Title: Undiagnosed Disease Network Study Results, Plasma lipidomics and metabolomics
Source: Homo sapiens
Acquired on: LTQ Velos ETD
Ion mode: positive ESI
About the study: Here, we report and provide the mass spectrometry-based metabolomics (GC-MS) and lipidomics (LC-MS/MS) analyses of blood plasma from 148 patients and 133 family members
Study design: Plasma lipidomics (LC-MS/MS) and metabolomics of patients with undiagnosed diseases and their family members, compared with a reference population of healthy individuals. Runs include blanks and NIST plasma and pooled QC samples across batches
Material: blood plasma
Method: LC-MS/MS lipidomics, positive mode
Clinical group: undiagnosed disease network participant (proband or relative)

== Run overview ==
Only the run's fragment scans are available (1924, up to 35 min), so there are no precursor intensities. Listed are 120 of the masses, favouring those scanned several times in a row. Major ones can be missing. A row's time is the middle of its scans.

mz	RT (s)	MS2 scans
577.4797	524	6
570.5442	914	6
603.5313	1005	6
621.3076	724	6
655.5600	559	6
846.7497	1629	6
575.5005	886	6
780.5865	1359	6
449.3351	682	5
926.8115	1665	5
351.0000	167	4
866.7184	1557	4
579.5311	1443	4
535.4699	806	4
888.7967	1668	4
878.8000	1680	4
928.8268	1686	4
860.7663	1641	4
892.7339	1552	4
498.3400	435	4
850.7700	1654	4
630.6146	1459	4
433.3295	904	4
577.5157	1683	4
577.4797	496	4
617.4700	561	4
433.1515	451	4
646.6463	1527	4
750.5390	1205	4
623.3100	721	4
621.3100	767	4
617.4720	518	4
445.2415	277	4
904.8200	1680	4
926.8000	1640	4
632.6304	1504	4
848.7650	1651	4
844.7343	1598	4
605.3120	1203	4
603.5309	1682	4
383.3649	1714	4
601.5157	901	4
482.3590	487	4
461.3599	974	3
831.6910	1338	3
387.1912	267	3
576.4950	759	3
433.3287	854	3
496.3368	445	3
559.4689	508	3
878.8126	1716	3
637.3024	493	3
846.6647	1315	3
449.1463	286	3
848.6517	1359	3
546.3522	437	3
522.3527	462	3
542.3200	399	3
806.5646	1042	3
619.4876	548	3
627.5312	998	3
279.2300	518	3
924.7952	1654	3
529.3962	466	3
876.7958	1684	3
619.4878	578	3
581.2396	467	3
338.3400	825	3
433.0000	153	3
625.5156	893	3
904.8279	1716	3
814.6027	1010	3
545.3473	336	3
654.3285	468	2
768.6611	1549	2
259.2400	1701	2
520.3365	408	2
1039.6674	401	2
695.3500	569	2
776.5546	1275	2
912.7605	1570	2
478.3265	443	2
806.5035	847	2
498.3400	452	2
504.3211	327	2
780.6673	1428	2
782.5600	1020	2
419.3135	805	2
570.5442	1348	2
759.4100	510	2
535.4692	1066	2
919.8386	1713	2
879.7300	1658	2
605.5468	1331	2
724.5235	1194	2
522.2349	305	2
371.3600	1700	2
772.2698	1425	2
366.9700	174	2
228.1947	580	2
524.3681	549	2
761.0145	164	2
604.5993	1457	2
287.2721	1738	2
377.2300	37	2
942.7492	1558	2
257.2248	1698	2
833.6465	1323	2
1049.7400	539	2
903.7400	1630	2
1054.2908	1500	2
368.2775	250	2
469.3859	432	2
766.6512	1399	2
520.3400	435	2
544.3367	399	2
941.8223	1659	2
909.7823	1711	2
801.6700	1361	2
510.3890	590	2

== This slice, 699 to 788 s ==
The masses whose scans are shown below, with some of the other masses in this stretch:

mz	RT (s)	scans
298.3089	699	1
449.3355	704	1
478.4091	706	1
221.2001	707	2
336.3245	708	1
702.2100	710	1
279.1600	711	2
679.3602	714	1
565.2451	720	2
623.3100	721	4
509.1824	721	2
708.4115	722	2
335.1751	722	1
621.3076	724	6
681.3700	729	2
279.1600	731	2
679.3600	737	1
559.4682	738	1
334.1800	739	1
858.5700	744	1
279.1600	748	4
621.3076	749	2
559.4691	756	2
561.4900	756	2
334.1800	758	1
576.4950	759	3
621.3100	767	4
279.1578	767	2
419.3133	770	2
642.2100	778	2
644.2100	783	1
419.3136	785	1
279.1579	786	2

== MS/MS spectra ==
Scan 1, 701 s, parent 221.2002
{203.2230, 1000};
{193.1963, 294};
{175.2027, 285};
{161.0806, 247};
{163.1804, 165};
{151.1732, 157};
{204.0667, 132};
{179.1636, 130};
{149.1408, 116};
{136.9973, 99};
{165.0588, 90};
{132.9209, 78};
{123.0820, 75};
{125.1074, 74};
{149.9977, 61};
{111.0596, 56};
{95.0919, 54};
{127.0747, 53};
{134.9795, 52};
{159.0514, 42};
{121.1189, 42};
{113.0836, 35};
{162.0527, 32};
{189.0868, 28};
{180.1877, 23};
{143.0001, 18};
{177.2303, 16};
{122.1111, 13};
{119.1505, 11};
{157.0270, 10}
Low-mass fragments fit 125.1074 C7H13N2+.

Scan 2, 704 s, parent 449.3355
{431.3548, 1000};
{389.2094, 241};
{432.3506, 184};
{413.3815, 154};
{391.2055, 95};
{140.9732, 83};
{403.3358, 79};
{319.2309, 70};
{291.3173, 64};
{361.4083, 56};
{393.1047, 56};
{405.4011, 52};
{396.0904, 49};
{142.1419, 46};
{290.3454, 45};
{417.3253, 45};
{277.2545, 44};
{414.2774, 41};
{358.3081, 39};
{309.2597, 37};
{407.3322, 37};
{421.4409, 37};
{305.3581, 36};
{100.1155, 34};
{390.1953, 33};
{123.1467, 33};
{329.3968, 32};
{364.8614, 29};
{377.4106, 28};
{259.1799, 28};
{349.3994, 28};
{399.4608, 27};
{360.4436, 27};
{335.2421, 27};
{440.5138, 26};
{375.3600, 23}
Tentative composition C26H45N2O4+. This scan alone may not settle the call. Some main peaks are unassigned, so the spectrum may be mixed.

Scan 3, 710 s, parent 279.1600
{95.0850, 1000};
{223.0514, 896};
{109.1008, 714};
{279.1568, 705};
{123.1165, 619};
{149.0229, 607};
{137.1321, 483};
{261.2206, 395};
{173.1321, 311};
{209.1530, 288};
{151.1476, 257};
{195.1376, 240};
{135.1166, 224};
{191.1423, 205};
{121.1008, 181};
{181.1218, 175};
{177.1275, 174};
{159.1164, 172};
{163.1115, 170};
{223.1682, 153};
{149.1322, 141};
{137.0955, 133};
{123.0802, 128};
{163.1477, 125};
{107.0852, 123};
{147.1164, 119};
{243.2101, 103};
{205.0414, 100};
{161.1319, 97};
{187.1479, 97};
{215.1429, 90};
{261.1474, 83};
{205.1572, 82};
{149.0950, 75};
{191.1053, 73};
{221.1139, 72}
Low-mass fragments fit 173.1321 C13H17+, 163.1477 C12H19+, 163.1115 C11H15O+, 161.1319 C12H17+, 159.1164 C12H15+, 151.1476 C11H19+, 149.1322 C11H17+, 147.1164 C11H15+, 137.1321 C10H17+, 137.0955 C9H13O+, 135.1166 C10H15+, 123.1165 C9H15+, 123.0802 C8H11O+, 121.1008 C9H13+, 109.1008 C8H13+, 107.0852 C8H11+, 95.0850 C7H11+.

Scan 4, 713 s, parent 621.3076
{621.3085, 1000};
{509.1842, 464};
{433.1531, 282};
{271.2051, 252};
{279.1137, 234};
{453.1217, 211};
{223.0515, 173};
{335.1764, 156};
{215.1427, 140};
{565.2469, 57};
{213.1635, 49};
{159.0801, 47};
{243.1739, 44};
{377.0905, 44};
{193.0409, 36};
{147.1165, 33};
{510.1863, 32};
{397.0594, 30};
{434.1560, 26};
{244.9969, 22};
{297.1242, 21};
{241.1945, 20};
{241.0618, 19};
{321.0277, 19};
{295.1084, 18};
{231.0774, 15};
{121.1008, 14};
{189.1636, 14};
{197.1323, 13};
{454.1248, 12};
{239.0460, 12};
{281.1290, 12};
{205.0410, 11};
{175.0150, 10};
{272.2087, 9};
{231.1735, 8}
Ion C33H51O7P2+, likely [M+H]+ of C33H50O7P2; structure open.
Fragment ions:
  621.3085 precursor
  565.2469 C29H43O7P2+
  509.1842 C25H35O7P2+
  453.1217 C21H27O7P2+
  433.1531 C19H31O7P2+
  397.0594 C17H19O7P2+
  377.0905 C15H23O7P2+
  335.1764 C19H28O3P+
  321.0277 C11H15O7P2+
  297.1242 C15H22O4P+
  279.1137 C15H20O3P+
  271.2051 C19H27O+
  244.9969 C5H11O7P2+
  243.1739 C17H23O+
  241.1945 C18H25+
  241.0618 C11H14O4P+
  223.0515 C11H12O3P+
  215.1427 C15H19O+
  213.1635 C16H21+
  159.0801 C11H11O+
  147.1165 C11H15+

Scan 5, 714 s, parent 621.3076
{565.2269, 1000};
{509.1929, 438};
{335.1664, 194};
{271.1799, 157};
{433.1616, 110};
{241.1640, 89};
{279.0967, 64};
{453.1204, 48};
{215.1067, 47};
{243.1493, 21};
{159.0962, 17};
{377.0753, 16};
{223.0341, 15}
Ion formula C33H51O7P2+; adduct and structure open. This scan alone may not settle the call. Some main peaks are unassigned, so the spectrum may be mixed.

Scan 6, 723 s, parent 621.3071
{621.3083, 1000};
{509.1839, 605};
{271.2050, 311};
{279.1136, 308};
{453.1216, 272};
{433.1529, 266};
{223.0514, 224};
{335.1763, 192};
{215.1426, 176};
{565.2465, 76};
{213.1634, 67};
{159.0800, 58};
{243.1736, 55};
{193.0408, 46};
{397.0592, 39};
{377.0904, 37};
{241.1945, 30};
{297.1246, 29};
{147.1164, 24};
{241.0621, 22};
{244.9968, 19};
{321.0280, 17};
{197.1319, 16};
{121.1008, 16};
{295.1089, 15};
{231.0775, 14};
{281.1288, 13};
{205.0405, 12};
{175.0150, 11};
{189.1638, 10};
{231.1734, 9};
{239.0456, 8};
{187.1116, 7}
Ion C33H51O7P2+, likely [M+H]+ of C33H50O7P2; structure open.
Fragment ions:
  621.3083 precursor
  565.2465 C29H43O7P2+
  509.1839 C25H35O7P2+
  453.1216 C21H27O7P2+
  433.1529 C19H31O7P2+
  397.0592 C17H19O7P2+
  377.0904 C15H23O7P2+
  335.1763 C19H28O3P+
  297.1246 C15H22O4P+
  279.1136 C15H20O3P+
  271.2050 C19H27O+
  243.1736 C17H23O+
  241.1945 C18H25+
  223.0514 C11H12O3P+
  215.1426 C15H19O+
  213.1634 C16H21+
  159.0800 C11H11O+
  147.1164 C11H15+

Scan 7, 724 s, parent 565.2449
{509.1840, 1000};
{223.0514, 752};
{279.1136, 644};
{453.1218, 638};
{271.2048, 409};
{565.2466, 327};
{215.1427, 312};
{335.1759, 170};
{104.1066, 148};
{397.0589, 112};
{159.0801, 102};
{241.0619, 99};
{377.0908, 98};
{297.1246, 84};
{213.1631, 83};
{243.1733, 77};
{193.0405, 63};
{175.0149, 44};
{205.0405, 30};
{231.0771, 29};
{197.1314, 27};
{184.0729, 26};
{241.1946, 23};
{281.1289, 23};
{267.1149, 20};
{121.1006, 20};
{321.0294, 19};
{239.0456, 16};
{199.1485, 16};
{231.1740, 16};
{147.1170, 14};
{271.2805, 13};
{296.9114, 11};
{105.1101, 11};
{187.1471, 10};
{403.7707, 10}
Tentative composition C29H43O7P2+.
Fragment ions:
  565.2466 precursor
  509.1840 C25H35O7P2+
  453.1218 C21H27O7P2+
  397.0589 C17H19O7P2+
  377.0908 C15H23O7P2+
  335.1759 C19H28O3P+
  297.1246 C15H22O4P+
  279.1136 C15H20O3P+
  271.2048 C19H27O+
  243.1733 C17H23O+
  241.0619 C11H14O4P+
  223.0514 C11H12O3P+
  215.1427 C15H19O+
  213.1631 C16H21+
  175.0149 C6H8O4P+
  159.0801 C11H11O+

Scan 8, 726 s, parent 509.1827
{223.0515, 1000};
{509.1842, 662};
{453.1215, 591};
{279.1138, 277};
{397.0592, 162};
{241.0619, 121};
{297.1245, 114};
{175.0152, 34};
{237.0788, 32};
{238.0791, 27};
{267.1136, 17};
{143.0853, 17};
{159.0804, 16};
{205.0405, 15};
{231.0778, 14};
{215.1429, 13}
Likely metal adduct ion.

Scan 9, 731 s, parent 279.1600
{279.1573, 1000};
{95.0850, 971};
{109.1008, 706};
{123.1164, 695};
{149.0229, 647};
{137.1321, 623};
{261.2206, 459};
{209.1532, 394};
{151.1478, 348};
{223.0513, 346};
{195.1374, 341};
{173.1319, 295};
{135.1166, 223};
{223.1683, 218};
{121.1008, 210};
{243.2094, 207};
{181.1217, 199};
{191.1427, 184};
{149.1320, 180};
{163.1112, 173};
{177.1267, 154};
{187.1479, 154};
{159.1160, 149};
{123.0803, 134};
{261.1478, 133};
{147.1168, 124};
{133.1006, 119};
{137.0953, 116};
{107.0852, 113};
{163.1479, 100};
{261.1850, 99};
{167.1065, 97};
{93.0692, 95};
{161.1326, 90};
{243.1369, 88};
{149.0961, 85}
Candidate ion formulas, none certain: C13H27O4S+ 0.66. If right, neutral C13H26O4S, [M+H]+. Under C13H27O4S+: fragments: 209.1532 C13H21O2+, 195.1374 C12H19O2+, 191.1427 C13H19O+, 181.1217 C11H17O2+, 177.1267 C12H17O+, 173.1319 C13H17+, 167.1065 C10H15O2+, 163.1479 C12H19+, 163.1112 C11H15O+, 161.1326 C12H17+, 159.1160 C12H15+, 151.1478 C11H19+, 149.1320 C11H17+, 149.0961 C10H13O+, 147.1168 C11H15+, 137.1321 C10H17+, 137.0953 C9H13O+, 135.1166 C10H15+, 133.1006 C10H13+, 123.1164 C9H15+, 123.0803 C8H11O+, 121.1008 C9H13+, 109.1008 C8H13+, 107.0852 C8H11+, 95.0850 C7H11+, 93.0692 C7H9+.

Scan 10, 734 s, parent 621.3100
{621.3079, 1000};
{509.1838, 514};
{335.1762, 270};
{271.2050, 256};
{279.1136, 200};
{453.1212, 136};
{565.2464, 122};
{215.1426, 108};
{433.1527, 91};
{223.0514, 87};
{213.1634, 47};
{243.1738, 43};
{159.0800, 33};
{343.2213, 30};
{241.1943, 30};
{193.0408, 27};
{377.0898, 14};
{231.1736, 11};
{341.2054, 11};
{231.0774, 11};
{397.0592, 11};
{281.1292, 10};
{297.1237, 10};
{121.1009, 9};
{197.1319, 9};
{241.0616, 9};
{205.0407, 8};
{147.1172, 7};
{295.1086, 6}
Ion C33H51O7P2+, likely [M+H]+ of C33H50O7P2; structure open.
Fragment ions:
  621.3079 precursor
  565.2464 C29H43O7P2+
  509.1838 C25H35O7P2+
  453.1212 C21H27O7P2+
  433.1527 C19H31O7P2+
  335.1762 C19H28O3P+
  279.1136 C15H20O3P+
  271.2050 C19H27O+
  243.1738 C17H23O+
  241.1943 C18H25+
  223.0514 C11H12O3P+
  215.1426 C15H19O+
  213.1634 C16H21+
  159.0800 C11H11O+

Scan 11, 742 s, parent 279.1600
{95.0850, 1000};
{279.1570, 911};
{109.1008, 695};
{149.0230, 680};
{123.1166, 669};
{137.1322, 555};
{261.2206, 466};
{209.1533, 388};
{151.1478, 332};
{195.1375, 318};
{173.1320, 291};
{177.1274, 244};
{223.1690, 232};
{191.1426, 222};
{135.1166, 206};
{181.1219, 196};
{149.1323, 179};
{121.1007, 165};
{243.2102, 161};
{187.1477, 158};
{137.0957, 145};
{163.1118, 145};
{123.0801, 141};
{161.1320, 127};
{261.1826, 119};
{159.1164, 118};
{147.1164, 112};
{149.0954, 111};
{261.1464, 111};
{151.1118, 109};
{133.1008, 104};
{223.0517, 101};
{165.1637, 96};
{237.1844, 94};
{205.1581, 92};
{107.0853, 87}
Candidate ion formulas, none certain: C13H27O4S+ 0.72. If right, neutral C13H26O4S, [M+H]+. Under C13H27O4S+: assigned product ions: 209.1533 C13H21O2+, 195.1375 C12H19O2+, 191.1426 C13H19O+, 181.1219 C11H17O2+, 177.1274 C12H17O+, 173.1320 C13H17+, 165.1637 C12H21+, 163.1118 C11H15O+, 161.1320 C12H17+, 159.1164 C12H15+, 151.1478 C11H19+, 151.1118 C10H15O+, 149.1323 C11H17+, 149.0954 C10H13O+, 147.1164 C11H15+, 137.1322 C10H17+, 137.0957 C9H13O+, 135.1166 C10H15+, 133.1008 C10H13+, 123.1166 C9H15+, 123.0801 C8H11O+, 121.1007 C9H13+, 109.1008 C8H13+, 107.0853 C8H11+, 95.0850 C7H11+.

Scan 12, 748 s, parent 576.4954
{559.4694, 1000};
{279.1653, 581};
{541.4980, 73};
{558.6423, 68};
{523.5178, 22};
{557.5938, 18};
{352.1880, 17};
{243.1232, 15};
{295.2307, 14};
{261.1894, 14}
Tentative composition C36H66NO4+. This scan alone may not settle the call.
Fragment ions:
  559.4694 C36H63O4+

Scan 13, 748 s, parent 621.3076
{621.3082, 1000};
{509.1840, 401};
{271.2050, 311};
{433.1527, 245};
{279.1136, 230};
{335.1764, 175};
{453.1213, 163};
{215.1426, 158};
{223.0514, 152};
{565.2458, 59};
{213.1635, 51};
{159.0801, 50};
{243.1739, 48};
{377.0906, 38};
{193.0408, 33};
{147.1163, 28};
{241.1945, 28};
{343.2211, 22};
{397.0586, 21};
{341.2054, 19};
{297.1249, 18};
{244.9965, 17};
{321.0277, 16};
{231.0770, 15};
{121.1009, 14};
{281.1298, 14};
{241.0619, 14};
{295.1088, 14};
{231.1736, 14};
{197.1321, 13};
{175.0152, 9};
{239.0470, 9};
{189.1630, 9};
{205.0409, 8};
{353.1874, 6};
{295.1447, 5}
Ion C33H51O7P2+, likely [M+H]+ of C33H50O7P2; structure open. Class: Benzene and substituted derivatives.
Fragment ions:
  621.3082 precursor
  565.2458 C29H43O7P2+
  509.1840 C25H35O7P2+
  453.1213 C21H27O7P2+
  433.1527 C19H31O7P2+
  397.0586 C17H19O7P2+
  377.0906 C15H23O7P2+
  335.1764 C19H28O3P+
  297.1249 C15H22O4P+
  279.1136 C15H20O3P+
  271.2050 C19H27O+
  244.9965 C5H11O7P2+
  243.1739 C17H23O+
  241.1945 C18H25+
  223.0514 C11H12O3P+
  215.1426 C15H19O+
  213.1635 C16H21+
  159.0801 C11H11O+
  147.1163 C11H15+

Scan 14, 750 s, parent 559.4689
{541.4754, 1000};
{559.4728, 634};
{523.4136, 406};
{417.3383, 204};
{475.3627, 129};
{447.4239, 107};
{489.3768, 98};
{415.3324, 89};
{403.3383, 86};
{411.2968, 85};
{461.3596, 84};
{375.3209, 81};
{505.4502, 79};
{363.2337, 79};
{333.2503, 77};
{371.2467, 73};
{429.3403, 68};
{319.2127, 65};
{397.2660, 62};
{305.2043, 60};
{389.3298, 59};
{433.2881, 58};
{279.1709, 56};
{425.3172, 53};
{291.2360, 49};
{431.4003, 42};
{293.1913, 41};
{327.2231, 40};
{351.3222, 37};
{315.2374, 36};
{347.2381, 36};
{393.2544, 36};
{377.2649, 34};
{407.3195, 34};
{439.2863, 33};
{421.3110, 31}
Tentative composition C36H63O4+. This scan alone may not settle the call. Some main peaks are unassigned, so the spectrum may be mixed.

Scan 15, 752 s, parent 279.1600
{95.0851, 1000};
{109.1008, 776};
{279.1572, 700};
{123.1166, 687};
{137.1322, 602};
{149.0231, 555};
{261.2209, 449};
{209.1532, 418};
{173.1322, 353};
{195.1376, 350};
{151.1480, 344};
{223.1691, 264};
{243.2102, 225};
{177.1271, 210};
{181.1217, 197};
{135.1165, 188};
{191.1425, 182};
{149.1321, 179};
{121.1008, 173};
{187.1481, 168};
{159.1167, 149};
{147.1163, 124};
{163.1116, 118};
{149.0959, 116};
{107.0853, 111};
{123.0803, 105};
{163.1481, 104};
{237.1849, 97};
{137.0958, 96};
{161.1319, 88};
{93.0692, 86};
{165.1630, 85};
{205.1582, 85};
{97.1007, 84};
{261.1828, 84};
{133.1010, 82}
Candidate ion formulas, none certain: C13H27O4S+ 0.72. If right, neutral C13H26O4S, [M+H]+. Under C13H27O4S+: peaks explained: 209.1532 C13H21O2+, 195.1376 C12H19O2+, 191.1425 C13H19O+, 181.1217 C11H17O2+, 177.1271 C12H17O+, 173.1322 C13H17+, 165.1630 C12H21+, 163.1481 C12H19+, 163.1116 C11H15O+, 161.1319 C12H17+, 159.1167 C12H15+, 151.1480 C11H19+, 149.1321 C11H17+, 149.0959 C10H13O+, 147.1163 C11H15+, 137.1322 C10H17+, 137.0958 C9H13O+, 135.1165 C10H15+, 133.1010 C10H13+, 123.1166 C9H15+, 123.0803 C8H11O+, 121.1008 C9H13+, 109.1008 C8H13+, 107.0853 C8H11+, 97.1007 C7H13+, 95.0851 C7H11+, 93.0692 C7H9+.

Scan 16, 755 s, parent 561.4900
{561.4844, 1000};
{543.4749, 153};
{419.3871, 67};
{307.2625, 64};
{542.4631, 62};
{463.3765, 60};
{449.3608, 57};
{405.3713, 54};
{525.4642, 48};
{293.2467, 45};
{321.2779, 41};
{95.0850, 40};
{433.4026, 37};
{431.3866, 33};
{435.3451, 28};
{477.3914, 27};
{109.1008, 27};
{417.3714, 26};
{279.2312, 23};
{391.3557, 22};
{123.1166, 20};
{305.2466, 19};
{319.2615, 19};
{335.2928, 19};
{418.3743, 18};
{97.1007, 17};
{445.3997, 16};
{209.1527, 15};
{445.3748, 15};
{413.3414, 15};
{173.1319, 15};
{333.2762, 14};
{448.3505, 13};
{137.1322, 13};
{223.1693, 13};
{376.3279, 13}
Low-mass fragments fit 173.1319 C13H17+, 137.1322 C10H17+, 123.1166 C9H15+, 109.1008 C8H13+, 97.1007 C7H13+, 95.0850 C7H11+.

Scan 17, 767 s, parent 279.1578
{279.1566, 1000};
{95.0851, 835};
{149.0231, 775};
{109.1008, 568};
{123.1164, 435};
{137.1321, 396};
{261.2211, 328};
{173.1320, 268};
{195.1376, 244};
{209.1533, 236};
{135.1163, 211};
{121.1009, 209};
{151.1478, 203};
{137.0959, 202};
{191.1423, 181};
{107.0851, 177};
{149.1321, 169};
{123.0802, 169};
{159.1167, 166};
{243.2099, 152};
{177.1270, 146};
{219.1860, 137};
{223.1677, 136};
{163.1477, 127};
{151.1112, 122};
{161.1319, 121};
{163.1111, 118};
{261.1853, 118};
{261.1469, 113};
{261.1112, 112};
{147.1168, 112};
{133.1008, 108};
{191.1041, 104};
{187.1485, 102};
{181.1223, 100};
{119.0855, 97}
Ion formula C16H23O4+; adduct and structure open.
Fragment ions:
  279.1566 precursor
  261.1469 C16H21O3+
  223.1677 C14H23O2+
  209.1533 C13H21O2+
  195.1376 C12H19O2+
  191.1423 C13H19O+
  187.1485 C14H19+
  181.1223 C11H17O2+
  177.1270 C12H17O+
  173.1320 C13H17+
  163.1477 C12H19+
  163.1111 C11H15O+
  161.1319 C12H17+
  159.1167 C12H15+
  151.1478 C11H19+
  151.1112 C10H15O+
  149.1321 C11H17+
  149.0231 C8H5O3+
  147.1168 C11H15+
  137.1321 C10H17+
  137.0959 C9H13O+
  135.1163 C10H15+
  133.1008 C10H13+
  123.1164 C9H15+
  123.0802 C8H11O+
  121.1009 C9H13+
  119.0855 C9H11+
  109.1008 C8H13+
  107.0851 C8H11+
  95.0851 C7H11+

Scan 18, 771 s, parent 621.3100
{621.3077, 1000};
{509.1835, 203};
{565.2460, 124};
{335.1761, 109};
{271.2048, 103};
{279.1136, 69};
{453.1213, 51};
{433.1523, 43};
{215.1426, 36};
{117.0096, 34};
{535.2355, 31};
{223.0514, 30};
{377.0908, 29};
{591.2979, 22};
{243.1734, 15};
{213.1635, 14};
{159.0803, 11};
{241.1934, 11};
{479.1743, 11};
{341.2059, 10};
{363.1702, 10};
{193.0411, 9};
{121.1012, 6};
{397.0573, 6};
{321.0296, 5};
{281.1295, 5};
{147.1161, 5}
Ion C33H51O7P2+, likely [M+H]+ of C33H50O7P2; structure open.
Fragment ions:
  621.3077 precursor
  591.2979 C32H49O6P2+
  565.2460 C29H43O7P2+
  535.2355 C28H41O6P2+
  509.1835 C25H35O7P2+
  479.1743 C24H33O6P2+
  453.1213 C21H27O7P2+
  433.1523 C19H31O7P2+
  377.0908 C15H23O7P2+
  363.1702 C20H28O4P+
  335.1761 C19H28O3P+
  279.1136 C15H20O3P+
  271.2048 C19H27O+
  243.1734 C17H23O+
  241.1934 C18H25+
  223.0514 C11H12O3P+
  215.1426 C15H19O+
  213.1635 C16H21+
  159.0803 C11H11O+

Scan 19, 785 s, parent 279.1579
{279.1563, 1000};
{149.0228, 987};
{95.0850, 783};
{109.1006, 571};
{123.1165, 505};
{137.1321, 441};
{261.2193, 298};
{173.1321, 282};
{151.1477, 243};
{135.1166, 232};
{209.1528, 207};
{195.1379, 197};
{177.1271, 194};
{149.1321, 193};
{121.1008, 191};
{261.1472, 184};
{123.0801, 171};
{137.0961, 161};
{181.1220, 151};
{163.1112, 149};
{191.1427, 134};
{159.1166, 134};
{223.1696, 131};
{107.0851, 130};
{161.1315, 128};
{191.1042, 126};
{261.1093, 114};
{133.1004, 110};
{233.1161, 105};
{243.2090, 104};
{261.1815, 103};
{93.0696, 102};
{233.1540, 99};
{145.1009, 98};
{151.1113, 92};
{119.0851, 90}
Ion formula C16H23O4+; adduct and structure open.
Fragment ions:
  279.1563 precursor
  261.1472 C16H21O3+
  233.1161 C14H17O3+
  209.1528 C13H21O2+
  195.1379 C12H19O2+
  191.1427 C13H19O+
  181.1220 C11H17O2+
  177.1271 C12H17O+
  173.1321 C13H17+
  163.1112 C11H15O+
  161.1315 C12H17+
  159.1166 C12H15+
  151.1477 C11H19+
  151.1113 C10H15O+
  149.1321 C11H17+
  149.0228 C8H5O3+
  145.1009 C11H13+
  137.1321 C10H17+
  137.0961 C9H13O+
  135.1166 C10H15+
  133.1004 C10H13+
  123.1165 C9H15+
  123.0801 C8H11O+
  121.1008 C9H13+
  119.0851 C9H11+
  109.1006 C8H13+
  107.0851 C8H11+
  95.0850 C7H11+
  93.0696 C7H9+

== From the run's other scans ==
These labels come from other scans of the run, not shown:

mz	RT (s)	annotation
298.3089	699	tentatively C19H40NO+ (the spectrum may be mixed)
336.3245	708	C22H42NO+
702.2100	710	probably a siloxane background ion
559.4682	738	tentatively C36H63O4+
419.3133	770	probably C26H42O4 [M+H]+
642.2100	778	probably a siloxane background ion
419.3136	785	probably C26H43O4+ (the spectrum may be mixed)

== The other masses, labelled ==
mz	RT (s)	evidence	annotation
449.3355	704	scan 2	tentatively C26H45N2O4+ (the spectrum may be mixed)
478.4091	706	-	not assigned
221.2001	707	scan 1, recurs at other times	not assigned (perhaps background, or a peak's tail)
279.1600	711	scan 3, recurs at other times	not assigned (perhaps background, or a peak's tail)
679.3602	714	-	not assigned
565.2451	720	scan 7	tentatively C29H43O7P2+
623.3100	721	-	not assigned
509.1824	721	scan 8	probably a metal adduct ion
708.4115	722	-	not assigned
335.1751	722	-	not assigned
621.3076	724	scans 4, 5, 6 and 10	probably C33H50O7P2 [M+H]+
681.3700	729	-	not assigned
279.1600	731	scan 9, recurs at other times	not assigned (perhaps background, or a peak's tail)
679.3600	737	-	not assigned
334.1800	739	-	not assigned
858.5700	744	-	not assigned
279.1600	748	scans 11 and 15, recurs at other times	not assigned (perhaps background, or a peak's tail)
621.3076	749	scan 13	probably C33H50O7P2 [M+H]+
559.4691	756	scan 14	tentatively C36H63O4+ (the spectrum may be mixed)
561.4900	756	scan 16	not assigned
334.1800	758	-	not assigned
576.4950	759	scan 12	tentatively C36H66NO4+
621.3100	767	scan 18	probably C33H50O7P2 [M+H]+
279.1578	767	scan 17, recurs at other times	C16H23O4+ (perhaps background, or a peak's tail)
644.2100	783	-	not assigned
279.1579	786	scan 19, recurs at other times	C16H23O4+ (perhaps background, or a peak's tail)